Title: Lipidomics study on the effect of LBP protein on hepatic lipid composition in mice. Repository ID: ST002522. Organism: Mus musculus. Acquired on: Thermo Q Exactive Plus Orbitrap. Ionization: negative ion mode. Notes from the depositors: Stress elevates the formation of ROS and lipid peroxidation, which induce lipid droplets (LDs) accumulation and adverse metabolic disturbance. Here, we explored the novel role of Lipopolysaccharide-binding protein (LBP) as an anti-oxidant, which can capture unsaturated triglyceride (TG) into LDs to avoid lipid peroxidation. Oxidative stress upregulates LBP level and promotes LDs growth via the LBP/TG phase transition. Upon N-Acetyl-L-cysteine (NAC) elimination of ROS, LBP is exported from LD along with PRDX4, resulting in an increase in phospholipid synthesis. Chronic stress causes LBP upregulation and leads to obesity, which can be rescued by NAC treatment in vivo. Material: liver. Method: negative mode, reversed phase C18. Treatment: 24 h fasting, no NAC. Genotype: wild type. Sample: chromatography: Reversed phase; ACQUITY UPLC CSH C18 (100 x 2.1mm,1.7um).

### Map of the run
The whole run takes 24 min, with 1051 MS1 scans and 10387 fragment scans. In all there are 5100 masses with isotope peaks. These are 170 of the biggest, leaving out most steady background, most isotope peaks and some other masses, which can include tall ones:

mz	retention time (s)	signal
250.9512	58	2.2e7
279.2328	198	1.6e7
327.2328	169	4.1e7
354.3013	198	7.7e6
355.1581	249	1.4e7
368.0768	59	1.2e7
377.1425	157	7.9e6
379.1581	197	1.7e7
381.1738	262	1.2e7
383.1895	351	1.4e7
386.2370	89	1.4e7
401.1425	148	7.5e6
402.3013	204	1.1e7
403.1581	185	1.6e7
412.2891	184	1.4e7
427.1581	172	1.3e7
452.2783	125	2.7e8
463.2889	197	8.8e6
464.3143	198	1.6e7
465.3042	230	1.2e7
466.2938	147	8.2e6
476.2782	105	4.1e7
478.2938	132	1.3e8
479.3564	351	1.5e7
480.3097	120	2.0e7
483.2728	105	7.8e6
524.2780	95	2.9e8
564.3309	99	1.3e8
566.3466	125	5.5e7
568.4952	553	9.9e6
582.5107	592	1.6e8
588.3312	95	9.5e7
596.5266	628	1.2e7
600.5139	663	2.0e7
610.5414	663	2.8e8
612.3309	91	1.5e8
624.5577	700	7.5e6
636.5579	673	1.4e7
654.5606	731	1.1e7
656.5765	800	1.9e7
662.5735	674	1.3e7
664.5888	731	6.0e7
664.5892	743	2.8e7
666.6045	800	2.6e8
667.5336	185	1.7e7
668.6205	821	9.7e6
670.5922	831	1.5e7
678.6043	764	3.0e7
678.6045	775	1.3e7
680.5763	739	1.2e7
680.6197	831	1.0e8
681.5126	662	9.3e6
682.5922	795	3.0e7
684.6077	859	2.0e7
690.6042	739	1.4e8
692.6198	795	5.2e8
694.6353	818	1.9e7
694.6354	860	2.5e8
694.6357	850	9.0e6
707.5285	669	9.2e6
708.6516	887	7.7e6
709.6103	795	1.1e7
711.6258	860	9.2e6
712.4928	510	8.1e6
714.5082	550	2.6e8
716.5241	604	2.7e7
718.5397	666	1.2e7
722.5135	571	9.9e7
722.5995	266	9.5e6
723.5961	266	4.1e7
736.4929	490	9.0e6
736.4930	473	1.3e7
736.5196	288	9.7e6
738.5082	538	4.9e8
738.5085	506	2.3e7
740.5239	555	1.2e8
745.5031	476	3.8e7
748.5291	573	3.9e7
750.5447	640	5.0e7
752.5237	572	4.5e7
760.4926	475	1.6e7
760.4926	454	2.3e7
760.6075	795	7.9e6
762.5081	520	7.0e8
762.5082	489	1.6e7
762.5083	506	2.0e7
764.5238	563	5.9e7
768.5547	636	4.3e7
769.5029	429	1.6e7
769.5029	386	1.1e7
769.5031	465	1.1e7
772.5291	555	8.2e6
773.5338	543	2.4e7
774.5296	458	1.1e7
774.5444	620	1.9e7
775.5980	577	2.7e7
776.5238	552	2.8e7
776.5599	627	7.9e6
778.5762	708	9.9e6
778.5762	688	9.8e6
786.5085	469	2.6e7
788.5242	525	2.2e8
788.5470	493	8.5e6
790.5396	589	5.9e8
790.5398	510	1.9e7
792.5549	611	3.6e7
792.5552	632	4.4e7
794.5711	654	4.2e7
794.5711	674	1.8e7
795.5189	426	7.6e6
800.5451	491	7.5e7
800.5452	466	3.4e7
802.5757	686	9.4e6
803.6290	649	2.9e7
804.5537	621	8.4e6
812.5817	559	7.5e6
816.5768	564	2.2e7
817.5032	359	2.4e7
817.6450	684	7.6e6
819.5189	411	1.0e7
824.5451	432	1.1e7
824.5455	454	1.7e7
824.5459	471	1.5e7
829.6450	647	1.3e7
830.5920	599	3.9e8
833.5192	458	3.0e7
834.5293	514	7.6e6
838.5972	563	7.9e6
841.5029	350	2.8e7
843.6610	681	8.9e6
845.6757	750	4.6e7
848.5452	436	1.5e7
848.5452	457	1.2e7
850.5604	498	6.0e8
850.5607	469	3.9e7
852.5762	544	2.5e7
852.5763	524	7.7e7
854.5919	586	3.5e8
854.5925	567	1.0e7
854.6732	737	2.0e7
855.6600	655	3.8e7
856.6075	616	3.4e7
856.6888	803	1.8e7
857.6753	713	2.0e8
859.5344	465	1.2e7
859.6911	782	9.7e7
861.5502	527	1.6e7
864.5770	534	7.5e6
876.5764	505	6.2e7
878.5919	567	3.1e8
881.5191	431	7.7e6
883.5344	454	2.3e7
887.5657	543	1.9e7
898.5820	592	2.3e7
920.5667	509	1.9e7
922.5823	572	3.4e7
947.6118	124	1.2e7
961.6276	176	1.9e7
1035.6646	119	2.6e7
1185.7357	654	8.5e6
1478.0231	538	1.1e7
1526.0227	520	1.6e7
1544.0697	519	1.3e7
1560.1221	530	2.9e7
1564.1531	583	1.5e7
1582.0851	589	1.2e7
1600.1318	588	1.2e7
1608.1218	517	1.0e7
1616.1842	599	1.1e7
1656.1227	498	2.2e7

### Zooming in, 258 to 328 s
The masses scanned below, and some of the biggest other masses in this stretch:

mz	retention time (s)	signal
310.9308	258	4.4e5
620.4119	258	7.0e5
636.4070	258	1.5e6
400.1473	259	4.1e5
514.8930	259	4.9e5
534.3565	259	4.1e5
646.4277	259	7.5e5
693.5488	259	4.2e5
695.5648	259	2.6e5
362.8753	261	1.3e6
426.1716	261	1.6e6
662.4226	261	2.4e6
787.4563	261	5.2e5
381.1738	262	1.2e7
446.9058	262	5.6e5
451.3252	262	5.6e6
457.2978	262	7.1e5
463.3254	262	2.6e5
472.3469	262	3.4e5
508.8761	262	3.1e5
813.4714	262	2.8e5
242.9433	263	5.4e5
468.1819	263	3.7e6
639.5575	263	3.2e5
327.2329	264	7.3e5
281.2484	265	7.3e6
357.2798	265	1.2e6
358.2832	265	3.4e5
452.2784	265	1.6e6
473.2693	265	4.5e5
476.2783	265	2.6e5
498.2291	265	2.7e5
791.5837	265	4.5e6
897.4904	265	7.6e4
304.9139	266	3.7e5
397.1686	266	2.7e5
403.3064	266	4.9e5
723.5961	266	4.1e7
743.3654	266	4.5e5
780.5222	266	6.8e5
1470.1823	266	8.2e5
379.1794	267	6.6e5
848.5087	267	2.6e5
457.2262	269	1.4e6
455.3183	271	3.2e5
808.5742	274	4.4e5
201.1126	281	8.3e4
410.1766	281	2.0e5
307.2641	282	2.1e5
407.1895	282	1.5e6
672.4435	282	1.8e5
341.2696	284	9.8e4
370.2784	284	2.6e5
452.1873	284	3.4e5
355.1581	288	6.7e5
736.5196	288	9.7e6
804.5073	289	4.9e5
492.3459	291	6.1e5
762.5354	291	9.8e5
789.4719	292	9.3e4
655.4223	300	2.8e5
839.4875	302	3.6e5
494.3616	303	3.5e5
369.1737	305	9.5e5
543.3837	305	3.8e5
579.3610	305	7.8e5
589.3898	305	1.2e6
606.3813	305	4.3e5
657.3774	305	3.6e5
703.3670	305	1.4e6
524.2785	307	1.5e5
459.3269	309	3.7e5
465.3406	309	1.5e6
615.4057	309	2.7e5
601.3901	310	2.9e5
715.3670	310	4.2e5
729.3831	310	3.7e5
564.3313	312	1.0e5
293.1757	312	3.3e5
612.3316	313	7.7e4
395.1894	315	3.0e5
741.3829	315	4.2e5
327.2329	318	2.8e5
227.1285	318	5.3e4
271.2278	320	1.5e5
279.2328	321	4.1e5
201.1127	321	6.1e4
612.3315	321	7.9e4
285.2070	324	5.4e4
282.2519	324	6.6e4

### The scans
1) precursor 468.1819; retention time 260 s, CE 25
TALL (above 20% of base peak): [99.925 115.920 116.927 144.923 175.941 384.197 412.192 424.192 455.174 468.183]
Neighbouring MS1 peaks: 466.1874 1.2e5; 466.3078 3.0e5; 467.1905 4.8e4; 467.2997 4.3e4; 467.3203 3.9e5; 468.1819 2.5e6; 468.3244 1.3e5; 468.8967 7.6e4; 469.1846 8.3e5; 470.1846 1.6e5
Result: Losses from the precursor: CO2 to 424.192. Tentative formulas, best first: C29H26NO5- 0.69. If right, neutral C29H27NO5, [M-H]-. Under C29H26NO5-: assigned ions: 424.192 C28H26NO3-, 412.192 C27H26NO3-, 384.197 C26H26NO2-.

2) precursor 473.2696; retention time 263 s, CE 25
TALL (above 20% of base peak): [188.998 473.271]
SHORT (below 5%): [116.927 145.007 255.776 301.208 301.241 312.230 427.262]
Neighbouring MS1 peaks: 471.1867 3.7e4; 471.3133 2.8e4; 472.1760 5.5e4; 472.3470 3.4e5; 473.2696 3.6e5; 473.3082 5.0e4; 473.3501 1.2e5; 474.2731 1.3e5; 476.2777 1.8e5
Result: Tentative formulas, best first: C23H41N2O6S- 0.71. Under C23H41N2O6S-: assigned ions: 188.998 C5H5N2O4S-, 145.007 C4H5N2O2S-.

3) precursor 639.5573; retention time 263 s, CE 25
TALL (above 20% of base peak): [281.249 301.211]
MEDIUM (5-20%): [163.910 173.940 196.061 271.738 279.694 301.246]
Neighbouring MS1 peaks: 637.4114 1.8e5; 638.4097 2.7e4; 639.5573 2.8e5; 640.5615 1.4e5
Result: Ion formula probably C39H75O6-.
Peaks:
- 281.249 C18H33O2-

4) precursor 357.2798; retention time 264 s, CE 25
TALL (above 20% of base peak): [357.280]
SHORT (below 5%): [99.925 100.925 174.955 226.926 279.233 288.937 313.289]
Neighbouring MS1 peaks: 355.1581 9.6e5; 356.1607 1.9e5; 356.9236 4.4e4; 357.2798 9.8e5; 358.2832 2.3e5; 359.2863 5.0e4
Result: A weak lead: FA 24:5, C24H38O2, [M-H]-.

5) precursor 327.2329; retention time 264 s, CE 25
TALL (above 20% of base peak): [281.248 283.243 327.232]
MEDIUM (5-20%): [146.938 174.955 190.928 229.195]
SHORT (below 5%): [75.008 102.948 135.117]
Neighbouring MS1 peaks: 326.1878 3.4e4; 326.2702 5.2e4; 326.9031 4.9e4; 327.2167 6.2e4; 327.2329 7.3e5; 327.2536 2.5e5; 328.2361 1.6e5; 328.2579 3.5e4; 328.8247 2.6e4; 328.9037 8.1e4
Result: Ion formula C22H31O2-; adduct and structure open. May be an in-source fragment.

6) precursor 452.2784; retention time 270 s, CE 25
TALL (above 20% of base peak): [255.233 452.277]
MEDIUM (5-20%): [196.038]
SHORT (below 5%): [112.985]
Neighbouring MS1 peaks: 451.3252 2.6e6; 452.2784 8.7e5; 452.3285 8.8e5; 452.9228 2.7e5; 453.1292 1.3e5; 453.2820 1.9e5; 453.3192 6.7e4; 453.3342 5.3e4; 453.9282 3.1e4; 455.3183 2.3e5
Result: Probably LPE 16:0, C21H44NO7P, as [M-H]-. The spectrum may be mixed.
Peaks:
- 452.277 C21H43NO7P- (precursor)
- 255.233 C16H31O2-
- 196.038 C5H11NO5P-

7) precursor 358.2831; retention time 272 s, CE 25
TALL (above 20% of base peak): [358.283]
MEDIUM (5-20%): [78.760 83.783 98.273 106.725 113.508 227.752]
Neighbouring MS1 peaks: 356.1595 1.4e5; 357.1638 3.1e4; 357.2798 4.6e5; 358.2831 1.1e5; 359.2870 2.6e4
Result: Ion formula probably C24H37O2-. The selected precursor is its M+1 isotope peak.

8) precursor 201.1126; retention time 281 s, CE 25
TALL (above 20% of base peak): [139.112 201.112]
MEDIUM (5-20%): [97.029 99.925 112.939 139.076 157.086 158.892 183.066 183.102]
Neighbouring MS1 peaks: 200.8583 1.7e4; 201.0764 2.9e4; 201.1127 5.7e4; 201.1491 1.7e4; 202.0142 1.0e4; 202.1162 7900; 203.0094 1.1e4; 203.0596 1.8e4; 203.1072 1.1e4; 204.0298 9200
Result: Ion formula probably C10H17O4-. A better scan would help confirm this. The spectrum may be mixed.
Peaks:
- 201.112 C10H17O4- (precursor)
- 183.102 C10H15O3- (H2O lost)
- 157.086 C8H13O3- (C2H4O lost)
- 139.112 C9H15O- (CH2O3 lost)
- 139.076 C8H11O2- (C2H6O2 lost)
- 97.029 C5H5O2-

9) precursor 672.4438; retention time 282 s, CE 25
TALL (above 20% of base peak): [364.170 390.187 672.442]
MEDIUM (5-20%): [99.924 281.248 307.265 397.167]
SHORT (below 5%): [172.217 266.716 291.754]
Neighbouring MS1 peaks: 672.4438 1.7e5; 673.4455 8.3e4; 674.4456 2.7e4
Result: Tentative formulas, best first: C46H58NO3- 0.31.

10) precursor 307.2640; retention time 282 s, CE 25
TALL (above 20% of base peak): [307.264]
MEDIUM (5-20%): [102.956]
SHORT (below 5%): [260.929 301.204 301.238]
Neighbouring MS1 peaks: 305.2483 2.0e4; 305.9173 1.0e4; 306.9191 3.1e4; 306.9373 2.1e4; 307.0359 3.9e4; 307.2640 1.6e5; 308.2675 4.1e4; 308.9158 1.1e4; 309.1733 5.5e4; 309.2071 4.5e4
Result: Ion formula probably C20H35O2-. A better scan would help confirm this.

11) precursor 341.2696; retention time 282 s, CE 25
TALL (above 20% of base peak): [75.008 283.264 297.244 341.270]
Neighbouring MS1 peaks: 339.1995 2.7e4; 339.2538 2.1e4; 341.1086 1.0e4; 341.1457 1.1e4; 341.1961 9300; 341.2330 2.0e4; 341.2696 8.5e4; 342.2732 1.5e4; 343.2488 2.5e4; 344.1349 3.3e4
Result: Ion formula C20H37O4-; adduct and structure open. A better scan would help confirm this.

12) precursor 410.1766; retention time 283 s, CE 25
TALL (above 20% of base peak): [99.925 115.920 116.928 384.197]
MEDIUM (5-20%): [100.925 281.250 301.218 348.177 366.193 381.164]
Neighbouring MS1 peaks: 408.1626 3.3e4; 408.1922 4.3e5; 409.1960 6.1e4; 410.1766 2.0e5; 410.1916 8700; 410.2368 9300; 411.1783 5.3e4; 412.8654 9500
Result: Likely iron adduct ion: FeC17H37NO4Cl-.

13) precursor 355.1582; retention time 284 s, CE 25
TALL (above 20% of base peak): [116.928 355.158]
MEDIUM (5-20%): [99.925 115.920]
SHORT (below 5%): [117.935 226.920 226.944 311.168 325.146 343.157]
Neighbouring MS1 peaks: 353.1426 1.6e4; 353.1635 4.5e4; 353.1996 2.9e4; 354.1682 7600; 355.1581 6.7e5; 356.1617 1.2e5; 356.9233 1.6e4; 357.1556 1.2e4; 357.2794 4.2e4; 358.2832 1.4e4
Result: Likely iron adduct ion: FeC17H31O4-.

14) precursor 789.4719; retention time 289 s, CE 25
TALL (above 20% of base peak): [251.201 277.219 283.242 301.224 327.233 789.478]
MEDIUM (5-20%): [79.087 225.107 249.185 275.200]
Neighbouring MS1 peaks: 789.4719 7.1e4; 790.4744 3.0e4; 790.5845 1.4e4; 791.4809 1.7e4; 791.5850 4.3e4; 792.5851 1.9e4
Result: Ion formula probably C44H70O10P-.
Peaks:
- 789.478 C44H70O10P- (precursor)
- 327.233 C22H31O2-
- 283.242 C21H31-
- 275.200 C18H27O2-
- 251.201 C16H27O2-
- 249.185 C16H25O2-

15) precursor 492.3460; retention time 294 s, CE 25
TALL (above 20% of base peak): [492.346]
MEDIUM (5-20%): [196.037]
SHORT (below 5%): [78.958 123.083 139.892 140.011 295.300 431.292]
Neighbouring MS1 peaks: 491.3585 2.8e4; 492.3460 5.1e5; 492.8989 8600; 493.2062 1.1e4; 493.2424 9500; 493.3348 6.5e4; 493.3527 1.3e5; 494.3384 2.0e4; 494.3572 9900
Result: Ion formula C25H51NO6P-; adduct and structure open. Class: Glycerophospholipids.
Peaks:
- 492.346 C25H51NO6P- (precursor)
- 431.292 C23H44O5P- (C2H7NO lost)
- 295.300 C20H39O-
- 196.037 C5H11NO5P-
- 140.011 C2H7NO4P-

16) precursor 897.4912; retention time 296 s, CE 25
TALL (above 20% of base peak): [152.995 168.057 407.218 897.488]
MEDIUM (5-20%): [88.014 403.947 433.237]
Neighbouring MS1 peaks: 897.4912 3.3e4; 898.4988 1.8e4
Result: [M-H]- of C43H80O15P2; probably CCCCCC=CCC=CCCCCCCCC(=O)OCC(O)COP(=O)(O)OCC(O)COP(=O)(O)OCC(O)COC(=O)CCCCCCCC=CCCCCCC or a near isomer. Class: Glycerophospholipids.
Peaks:
- 897.488 C43H79O15P2- (precursor)
- 433.237 C21H38O7P-
- 168.057 C12H8O-•
- 152.995 C3H6O5P-
Ranked candidates for C43H80O15P2 [M-H]-:
- CCCCCC=CCC=CCCCCCCCC(=O)OCC(O)COP(=O)(O)OCC(O)COP(=O)(O)OCC(O)COC(=O)CCCCCCCC=CCCCCCC: 10%
- none of these: 90%

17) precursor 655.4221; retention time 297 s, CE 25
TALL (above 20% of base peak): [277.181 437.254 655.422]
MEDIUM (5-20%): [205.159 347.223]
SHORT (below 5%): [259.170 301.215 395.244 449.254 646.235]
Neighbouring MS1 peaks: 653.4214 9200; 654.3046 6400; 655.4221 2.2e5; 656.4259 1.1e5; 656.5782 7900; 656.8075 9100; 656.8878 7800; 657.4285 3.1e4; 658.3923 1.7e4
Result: Ion formula C39H59O8-; adduct and structure open. Class: Benzene and substituted derivatives.
Peaks:
- 655.422 C39H59O8- (precursor)
- 449.254 C25H37O7-
- 437.254 C24H37O7-
- 395.244 C22H35O6-
- 347.223 C21H31O4-
- 277.181 C17H25O3-
- 259.170 C17H23O2-
- 205.159 C14H21O-

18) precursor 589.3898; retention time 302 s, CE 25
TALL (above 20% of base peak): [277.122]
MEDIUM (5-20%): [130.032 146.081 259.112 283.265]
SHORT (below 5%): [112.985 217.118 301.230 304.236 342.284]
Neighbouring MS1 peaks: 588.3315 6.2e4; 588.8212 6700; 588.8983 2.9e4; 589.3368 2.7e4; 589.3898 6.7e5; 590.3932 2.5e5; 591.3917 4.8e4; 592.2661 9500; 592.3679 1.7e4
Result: Ion formula C30H57N2O7S-; adduct and structure open. Class: Fatty Acyls.
Peaks:
- 342.284 C20H40NOS-
- 283.265 C18H35O2-
- 217.118 C9H17N2O4-
- 146.081 C6H12NO3-
- 130.032 C5H8NOS-

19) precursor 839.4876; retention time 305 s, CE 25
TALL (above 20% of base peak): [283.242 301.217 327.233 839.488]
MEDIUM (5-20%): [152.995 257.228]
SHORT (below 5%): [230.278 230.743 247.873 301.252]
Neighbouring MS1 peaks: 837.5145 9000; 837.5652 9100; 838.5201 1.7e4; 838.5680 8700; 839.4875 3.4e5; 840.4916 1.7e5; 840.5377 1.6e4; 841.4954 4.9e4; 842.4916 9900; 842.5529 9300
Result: The fragments point to phosphatidylglycerol (or its isomer BMP): PG 20:5_22:6, C48H73O10P, [M-H]-.
Peaks:
- 839.488 C48H72O10P- (precursor)
- 327.233 C22H31O2-
- 301.217 C20H29O2-
- 283.242 C21H31-
- 257.228 C19H29-
- 152.995 C3H6O5P-

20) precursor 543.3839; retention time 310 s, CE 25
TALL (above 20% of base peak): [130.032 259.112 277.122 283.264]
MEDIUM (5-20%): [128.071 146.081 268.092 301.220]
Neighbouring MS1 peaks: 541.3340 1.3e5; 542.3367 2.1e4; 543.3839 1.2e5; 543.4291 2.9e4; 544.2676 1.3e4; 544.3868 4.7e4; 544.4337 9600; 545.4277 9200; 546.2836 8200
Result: Comes out with scan 18, and the two masses fit one molecule, C29H56N2O5S, as [M+HCOO]- there and [M-H]- here. That would make the ion C29H55N2O5S-.
Peaks:
- 301.220 C17H33O2S-
- 283.264 C18H35O2-
- 277.122 C11H21N2O4S-
- 146.081 C6H12NO3-
- 128.071 C6H10NO2-

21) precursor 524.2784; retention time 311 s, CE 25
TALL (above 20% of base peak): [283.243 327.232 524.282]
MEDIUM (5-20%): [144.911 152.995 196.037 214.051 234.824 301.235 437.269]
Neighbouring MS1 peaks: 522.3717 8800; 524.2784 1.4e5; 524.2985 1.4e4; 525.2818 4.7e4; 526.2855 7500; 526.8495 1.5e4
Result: Level 3: LPE 22:6 | C27H44NO7P | [M-H]-. Double-bond position and branching are not determined.
Peaks:
- 524.282 C27H43NO7P- (precursor)
- 437.269 C24H40NO4P-•
- 327.232 C22H31O2-
- 283.243 C21H31-
- 214.051 C12H8NO3-
- 152.995 C3H6O5P-

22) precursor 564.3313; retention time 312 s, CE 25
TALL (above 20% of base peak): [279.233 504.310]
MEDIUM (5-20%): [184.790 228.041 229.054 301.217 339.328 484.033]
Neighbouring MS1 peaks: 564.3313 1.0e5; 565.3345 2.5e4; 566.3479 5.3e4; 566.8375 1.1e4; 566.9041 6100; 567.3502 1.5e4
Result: Fragments are those of a lysophosphatidylcholine. Mass fits LPC 18:2, C26H50NO7P, as [M+HCOO]-. Double-bond position and branching are not determined.
Peaks:
- 504.310 C25H47NO7P- (C2H4O2 lost)
- 279.233 C18H31O2-

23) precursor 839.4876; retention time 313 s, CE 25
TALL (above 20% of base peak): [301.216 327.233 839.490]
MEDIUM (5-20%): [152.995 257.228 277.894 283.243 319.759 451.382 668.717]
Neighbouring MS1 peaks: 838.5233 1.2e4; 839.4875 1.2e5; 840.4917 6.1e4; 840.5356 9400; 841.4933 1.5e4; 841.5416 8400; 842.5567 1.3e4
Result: PG 20:5_22:6, C48H73O10P, [M-H]-; phosphatidylglycerol (or its isomer BMP) by its class-specific fragments.
Peaks:
- 839.490 C48H72O10P- (precursor)
- 327.233 C22H31O2-
- 283.243 C21H31-
- 257.228 C19H29-
- 152.995 C3H6O5P-

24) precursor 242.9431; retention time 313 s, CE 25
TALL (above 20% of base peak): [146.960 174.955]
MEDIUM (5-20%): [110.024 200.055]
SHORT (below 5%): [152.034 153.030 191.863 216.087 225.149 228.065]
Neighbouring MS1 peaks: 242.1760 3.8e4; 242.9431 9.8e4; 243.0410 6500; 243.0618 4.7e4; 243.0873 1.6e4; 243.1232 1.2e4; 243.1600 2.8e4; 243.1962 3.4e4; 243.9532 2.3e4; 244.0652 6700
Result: Likely inorganic or metal-containing ion. The spectrum may be mixed.

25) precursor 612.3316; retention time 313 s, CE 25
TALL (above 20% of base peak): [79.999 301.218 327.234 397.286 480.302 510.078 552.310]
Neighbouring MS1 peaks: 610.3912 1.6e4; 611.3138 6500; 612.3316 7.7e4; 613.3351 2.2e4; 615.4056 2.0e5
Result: Fragments are those of a lysophosphatidylcholine. Mass fits LPC 22:6, C30H50NO7P, as [M+HCOO]-.
Peaks:
- 552.310 C29H47NO7P- (C2H4O2 lost)
- 301.218 C20H29O2-

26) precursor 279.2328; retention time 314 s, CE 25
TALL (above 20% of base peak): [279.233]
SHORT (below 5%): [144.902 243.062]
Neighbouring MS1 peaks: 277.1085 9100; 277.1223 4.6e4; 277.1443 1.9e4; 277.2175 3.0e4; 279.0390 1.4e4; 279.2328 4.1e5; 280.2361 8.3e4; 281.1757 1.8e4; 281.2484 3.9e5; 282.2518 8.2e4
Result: Ion formula C18H31O2-; adduct and structure open. May be an in-source fragment.

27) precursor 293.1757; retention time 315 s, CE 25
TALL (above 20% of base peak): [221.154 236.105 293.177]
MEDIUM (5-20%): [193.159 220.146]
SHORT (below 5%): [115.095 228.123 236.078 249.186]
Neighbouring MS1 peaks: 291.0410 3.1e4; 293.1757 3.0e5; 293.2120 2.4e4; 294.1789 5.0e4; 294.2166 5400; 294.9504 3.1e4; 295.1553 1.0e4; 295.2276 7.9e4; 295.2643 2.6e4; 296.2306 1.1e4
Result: Ion formula C17H25O4-; adduct and structure open.
Peaks:
- 293.177 C17H25O4- (precursor)
- 249.186 C16H25O2- (CO2 lost)
- 236.105 C13H16O4-•
- 221.154 C14H21O2- (C3H4O2 lost)
- 220.146 C14H20O2-•
- 193.159 C13H21O-

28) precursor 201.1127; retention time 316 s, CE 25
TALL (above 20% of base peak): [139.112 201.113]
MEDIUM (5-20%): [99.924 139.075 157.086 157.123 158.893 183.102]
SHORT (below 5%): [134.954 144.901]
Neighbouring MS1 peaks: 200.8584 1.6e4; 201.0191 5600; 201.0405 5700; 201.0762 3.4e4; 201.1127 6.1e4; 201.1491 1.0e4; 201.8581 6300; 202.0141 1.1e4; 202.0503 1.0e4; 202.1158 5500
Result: Ion formula probably C10H17O4-. The spectrum may be mixed.
Peaks:
- 201.113 C10H17O4- (precursor)
- 183.102 C10H15O3- (H2O lost)
- 157.123 C9H17O2- (CO2 lost)
- 157.086 C8H13O3- (C2H4O lost)
- 139.112 C9H15O- (CH2O3 lost)

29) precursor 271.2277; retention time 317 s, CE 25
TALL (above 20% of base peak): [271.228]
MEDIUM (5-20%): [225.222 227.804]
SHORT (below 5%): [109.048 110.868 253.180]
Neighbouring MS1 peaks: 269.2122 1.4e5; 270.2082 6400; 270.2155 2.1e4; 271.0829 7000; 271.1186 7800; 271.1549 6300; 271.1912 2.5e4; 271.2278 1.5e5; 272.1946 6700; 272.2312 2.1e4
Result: Ion formula probably C16H31O3-.

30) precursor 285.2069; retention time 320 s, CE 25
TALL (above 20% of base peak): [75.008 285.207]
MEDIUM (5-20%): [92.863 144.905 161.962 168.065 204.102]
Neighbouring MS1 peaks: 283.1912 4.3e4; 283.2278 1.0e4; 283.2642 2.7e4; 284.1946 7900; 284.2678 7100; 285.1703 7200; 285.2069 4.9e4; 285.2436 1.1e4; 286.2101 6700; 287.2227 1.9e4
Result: Ion formula probably C16H29O4-.

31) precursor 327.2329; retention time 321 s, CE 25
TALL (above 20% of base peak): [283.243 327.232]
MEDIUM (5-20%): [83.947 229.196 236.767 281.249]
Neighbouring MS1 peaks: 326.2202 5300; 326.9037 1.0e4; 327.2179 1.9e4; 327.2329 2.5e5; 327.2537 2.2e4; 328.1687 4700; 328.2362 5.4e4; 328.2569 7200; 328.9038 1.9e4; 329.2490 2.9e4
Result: Ion formula C22H31O2-; adduct and structure open. May be an in-source fragment.
Peaks:
- 327.232 C22H31O2- (precursor)
- 283.243 C21H31- (CO2 lost)
- 229.196 C17H25- (C5H6O2 lost)

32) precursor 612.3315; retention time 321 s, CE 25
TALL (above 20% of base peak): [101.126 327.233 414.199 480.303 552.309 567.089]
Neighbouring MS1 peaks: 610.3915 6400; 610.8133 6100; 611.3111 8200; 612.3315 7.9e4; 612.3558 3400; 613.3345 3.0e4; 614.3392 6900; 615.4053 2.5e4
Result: Fragments are those of a lysophosphatidylcholine. Mass fits LPC 22:6, C30H50NO7P, as [M+HCOO]-.
Peaks:
- 552.309 C29H47NO7P- (C2H4O2 lost)
- 327.233 C22H31O2-

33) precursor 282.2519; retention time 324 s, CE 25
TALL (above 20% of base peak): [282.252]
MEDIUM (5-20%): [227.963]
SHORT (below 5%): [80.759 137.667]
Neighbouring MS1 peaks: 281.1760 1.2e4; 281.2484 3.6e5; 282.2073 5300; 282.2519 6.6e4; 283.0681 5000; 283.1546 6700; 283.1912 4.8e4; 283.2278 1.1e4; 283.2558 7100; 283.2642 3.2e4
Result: Ion formula probably C18H33O2-. The selected precursor is its M+1 isotope peak.

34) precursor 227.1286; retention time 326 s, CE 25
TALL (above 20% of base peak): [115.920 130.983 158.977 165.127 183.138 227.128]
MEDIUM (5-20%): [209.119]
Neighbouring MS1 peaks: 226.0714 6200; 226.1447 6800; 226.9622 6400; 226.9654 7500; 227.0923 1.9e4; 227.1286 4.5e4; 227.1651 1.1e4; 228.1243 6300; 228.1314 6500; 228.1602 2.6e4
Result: Ion formula C12H19O4-; adduct and structure open. The spectrum may be mixed.

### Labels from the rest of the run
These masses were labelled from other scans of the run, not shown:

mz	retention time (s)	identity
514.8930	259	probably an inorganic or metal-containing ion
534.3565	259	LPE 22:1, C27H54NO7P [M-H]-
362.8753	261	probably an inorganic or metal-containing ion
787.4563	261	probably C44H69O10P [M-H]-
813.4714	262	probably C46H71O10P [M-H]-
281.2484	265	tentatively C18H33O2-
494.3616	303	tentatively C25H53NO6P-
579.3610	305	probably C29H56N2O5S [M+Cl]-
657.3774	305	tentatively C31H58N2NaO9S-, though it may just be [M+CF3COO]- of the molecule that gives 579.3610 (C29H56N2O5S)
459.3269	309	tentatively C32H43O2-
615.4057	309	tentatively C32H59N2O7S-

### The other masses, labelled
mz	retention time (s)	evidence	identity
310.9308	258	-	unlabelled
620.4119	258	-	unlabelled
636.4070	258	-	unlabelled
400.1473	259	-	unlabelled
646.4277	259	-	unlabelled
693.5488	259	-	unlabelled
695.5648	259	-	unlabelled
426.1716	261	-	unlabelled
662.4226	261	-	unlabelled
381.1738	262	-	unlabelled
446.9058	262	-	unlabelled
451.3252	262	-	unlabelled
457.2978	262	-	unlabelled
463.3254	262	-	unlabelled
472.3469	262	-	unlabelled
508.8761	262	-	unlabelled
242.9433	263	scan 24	probably an inorganic or metal-containing ion
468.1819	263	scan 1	unlabelled
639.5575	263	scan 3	tentatively C39H75O6-
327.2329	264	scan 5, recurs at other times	probably C22H31O2- (perhaps background, or a peak's tail)
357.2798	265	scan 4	tentatively FA 24:5, C24H38O2 [M-H]-
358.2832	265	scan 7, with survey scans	probably an isotope peak of 357.2798
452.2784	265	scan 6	likely LPE 16:0, C21H44NO7P [M-H]- (the spectrum may be mixed)
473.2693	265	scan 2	unlabelled
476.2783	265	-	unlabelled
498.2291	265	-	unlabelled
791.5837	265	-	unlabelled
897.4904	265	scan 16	likely CCCCCC=CCC=CCCCCCCCC(=O)OCC(O)COP(=O)(O)OCC(O)COP(=O)(O)OCC(O)COC(=O)CCCCCCCC=CCCCCCC or an isomer, C43H80O15P2 [M-H]-
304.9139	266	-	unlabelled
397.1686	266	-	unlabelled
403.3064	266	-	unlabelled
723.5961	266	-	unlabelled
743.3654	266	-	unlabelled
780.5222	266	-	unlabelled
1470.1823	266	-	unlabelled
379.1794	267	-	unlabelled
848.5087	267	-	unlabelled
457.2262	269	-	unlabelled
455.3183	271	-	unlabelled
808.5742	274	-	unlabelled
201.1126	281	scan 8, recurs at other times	tentatively C10H17O4- (the spectrum may be mixed) (perhaps background, or a peak's tail)
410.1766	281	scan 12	probably an iron adduct ion
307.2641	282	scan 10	tentatively C20H35O2-
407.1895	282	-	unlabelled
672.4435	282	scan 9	unlabelled
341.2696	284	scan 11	probably C20H37O4-
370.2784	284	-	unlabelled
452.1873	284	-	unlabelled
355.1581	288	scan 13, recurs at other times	probably an iron adduct ion (perhaps background, or a peak's tail)
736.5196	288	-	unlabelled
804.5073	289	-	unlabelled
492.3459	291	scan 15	C25H51NO6P-
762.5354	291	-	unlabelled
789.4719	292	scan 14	tentatively C44H70O10P-
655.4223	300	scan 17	C39H59O8-
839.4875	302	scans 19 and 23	PG 20:5_22:6 or its isomer BMP, C48H73O10P [M-H]-
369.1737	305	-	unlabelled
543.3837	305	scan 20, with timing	probably [M-H]- of the molecule that gives 579.3610 (C29H56N2O5S)
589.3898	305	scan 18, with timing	probably [M+HCOO]- of the molecule that gives 579.3610 (C29H56N2O5S)
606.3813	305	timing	probably [M+NO3]- of the molecule that gives 579.3610 (C29H56N2O5S)
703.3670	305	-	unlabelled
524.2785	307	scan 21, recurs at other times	LPE 22:6, C27H44NO7P [M-H]- (perhaps background, or a peak's tail)
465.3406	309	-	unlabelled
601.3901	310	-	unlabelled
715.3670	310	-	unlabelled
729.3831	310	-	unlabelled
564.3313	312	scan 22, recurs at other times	LPC 18:2, C26H50NO7P [M+HCOO]- (perhaps background, or a peak's tail)
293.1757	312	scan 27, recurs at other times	C17H25O4- (perhaps background, or a peak's tail)
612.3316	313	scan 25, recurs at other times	LPC 22:6, C30H50NO7P [M+HCOO]- (perhaps background, or a peak's tail)
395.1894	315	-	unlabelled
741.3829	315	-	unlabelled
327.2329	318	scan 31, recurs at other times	C22H31O2- (perhaps background, or a peak's tail)
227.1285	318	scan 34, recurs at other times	probably C12H19O4- (the spectrum may be mixed) (perhaps background, or a peak's tail)
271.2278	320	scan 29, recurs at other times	tentatively C16H31O3- (perhaps background, or a peak's tail)
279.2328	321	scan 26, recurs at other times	probably C18H31O2- (perhaps background, or a peak's tail)
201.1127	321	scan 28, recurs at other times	tentatively C10H17O4- (the spectrum may be mixed) (perhaps background, or a peak's tail)
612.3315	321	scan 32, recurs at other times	LPC 22:6, C30H50NO7P [M+HCOO]- (perhaps background, or a peak's tail)
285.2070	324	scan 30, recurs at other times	tentatively C16H29O4- (perhaps background, or a peak's tail)
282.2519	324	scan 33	perhaps an isotope peak of C18H33O2-

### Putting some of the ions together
- At 305 s, 4 masses probably come from one molecule, C29H56N2O5S: 579.3610 [M+Cl]-, 543.3837 [M-H]-, 589.3898 [M+HCOO]- and 606.3813 [M+NO3]-.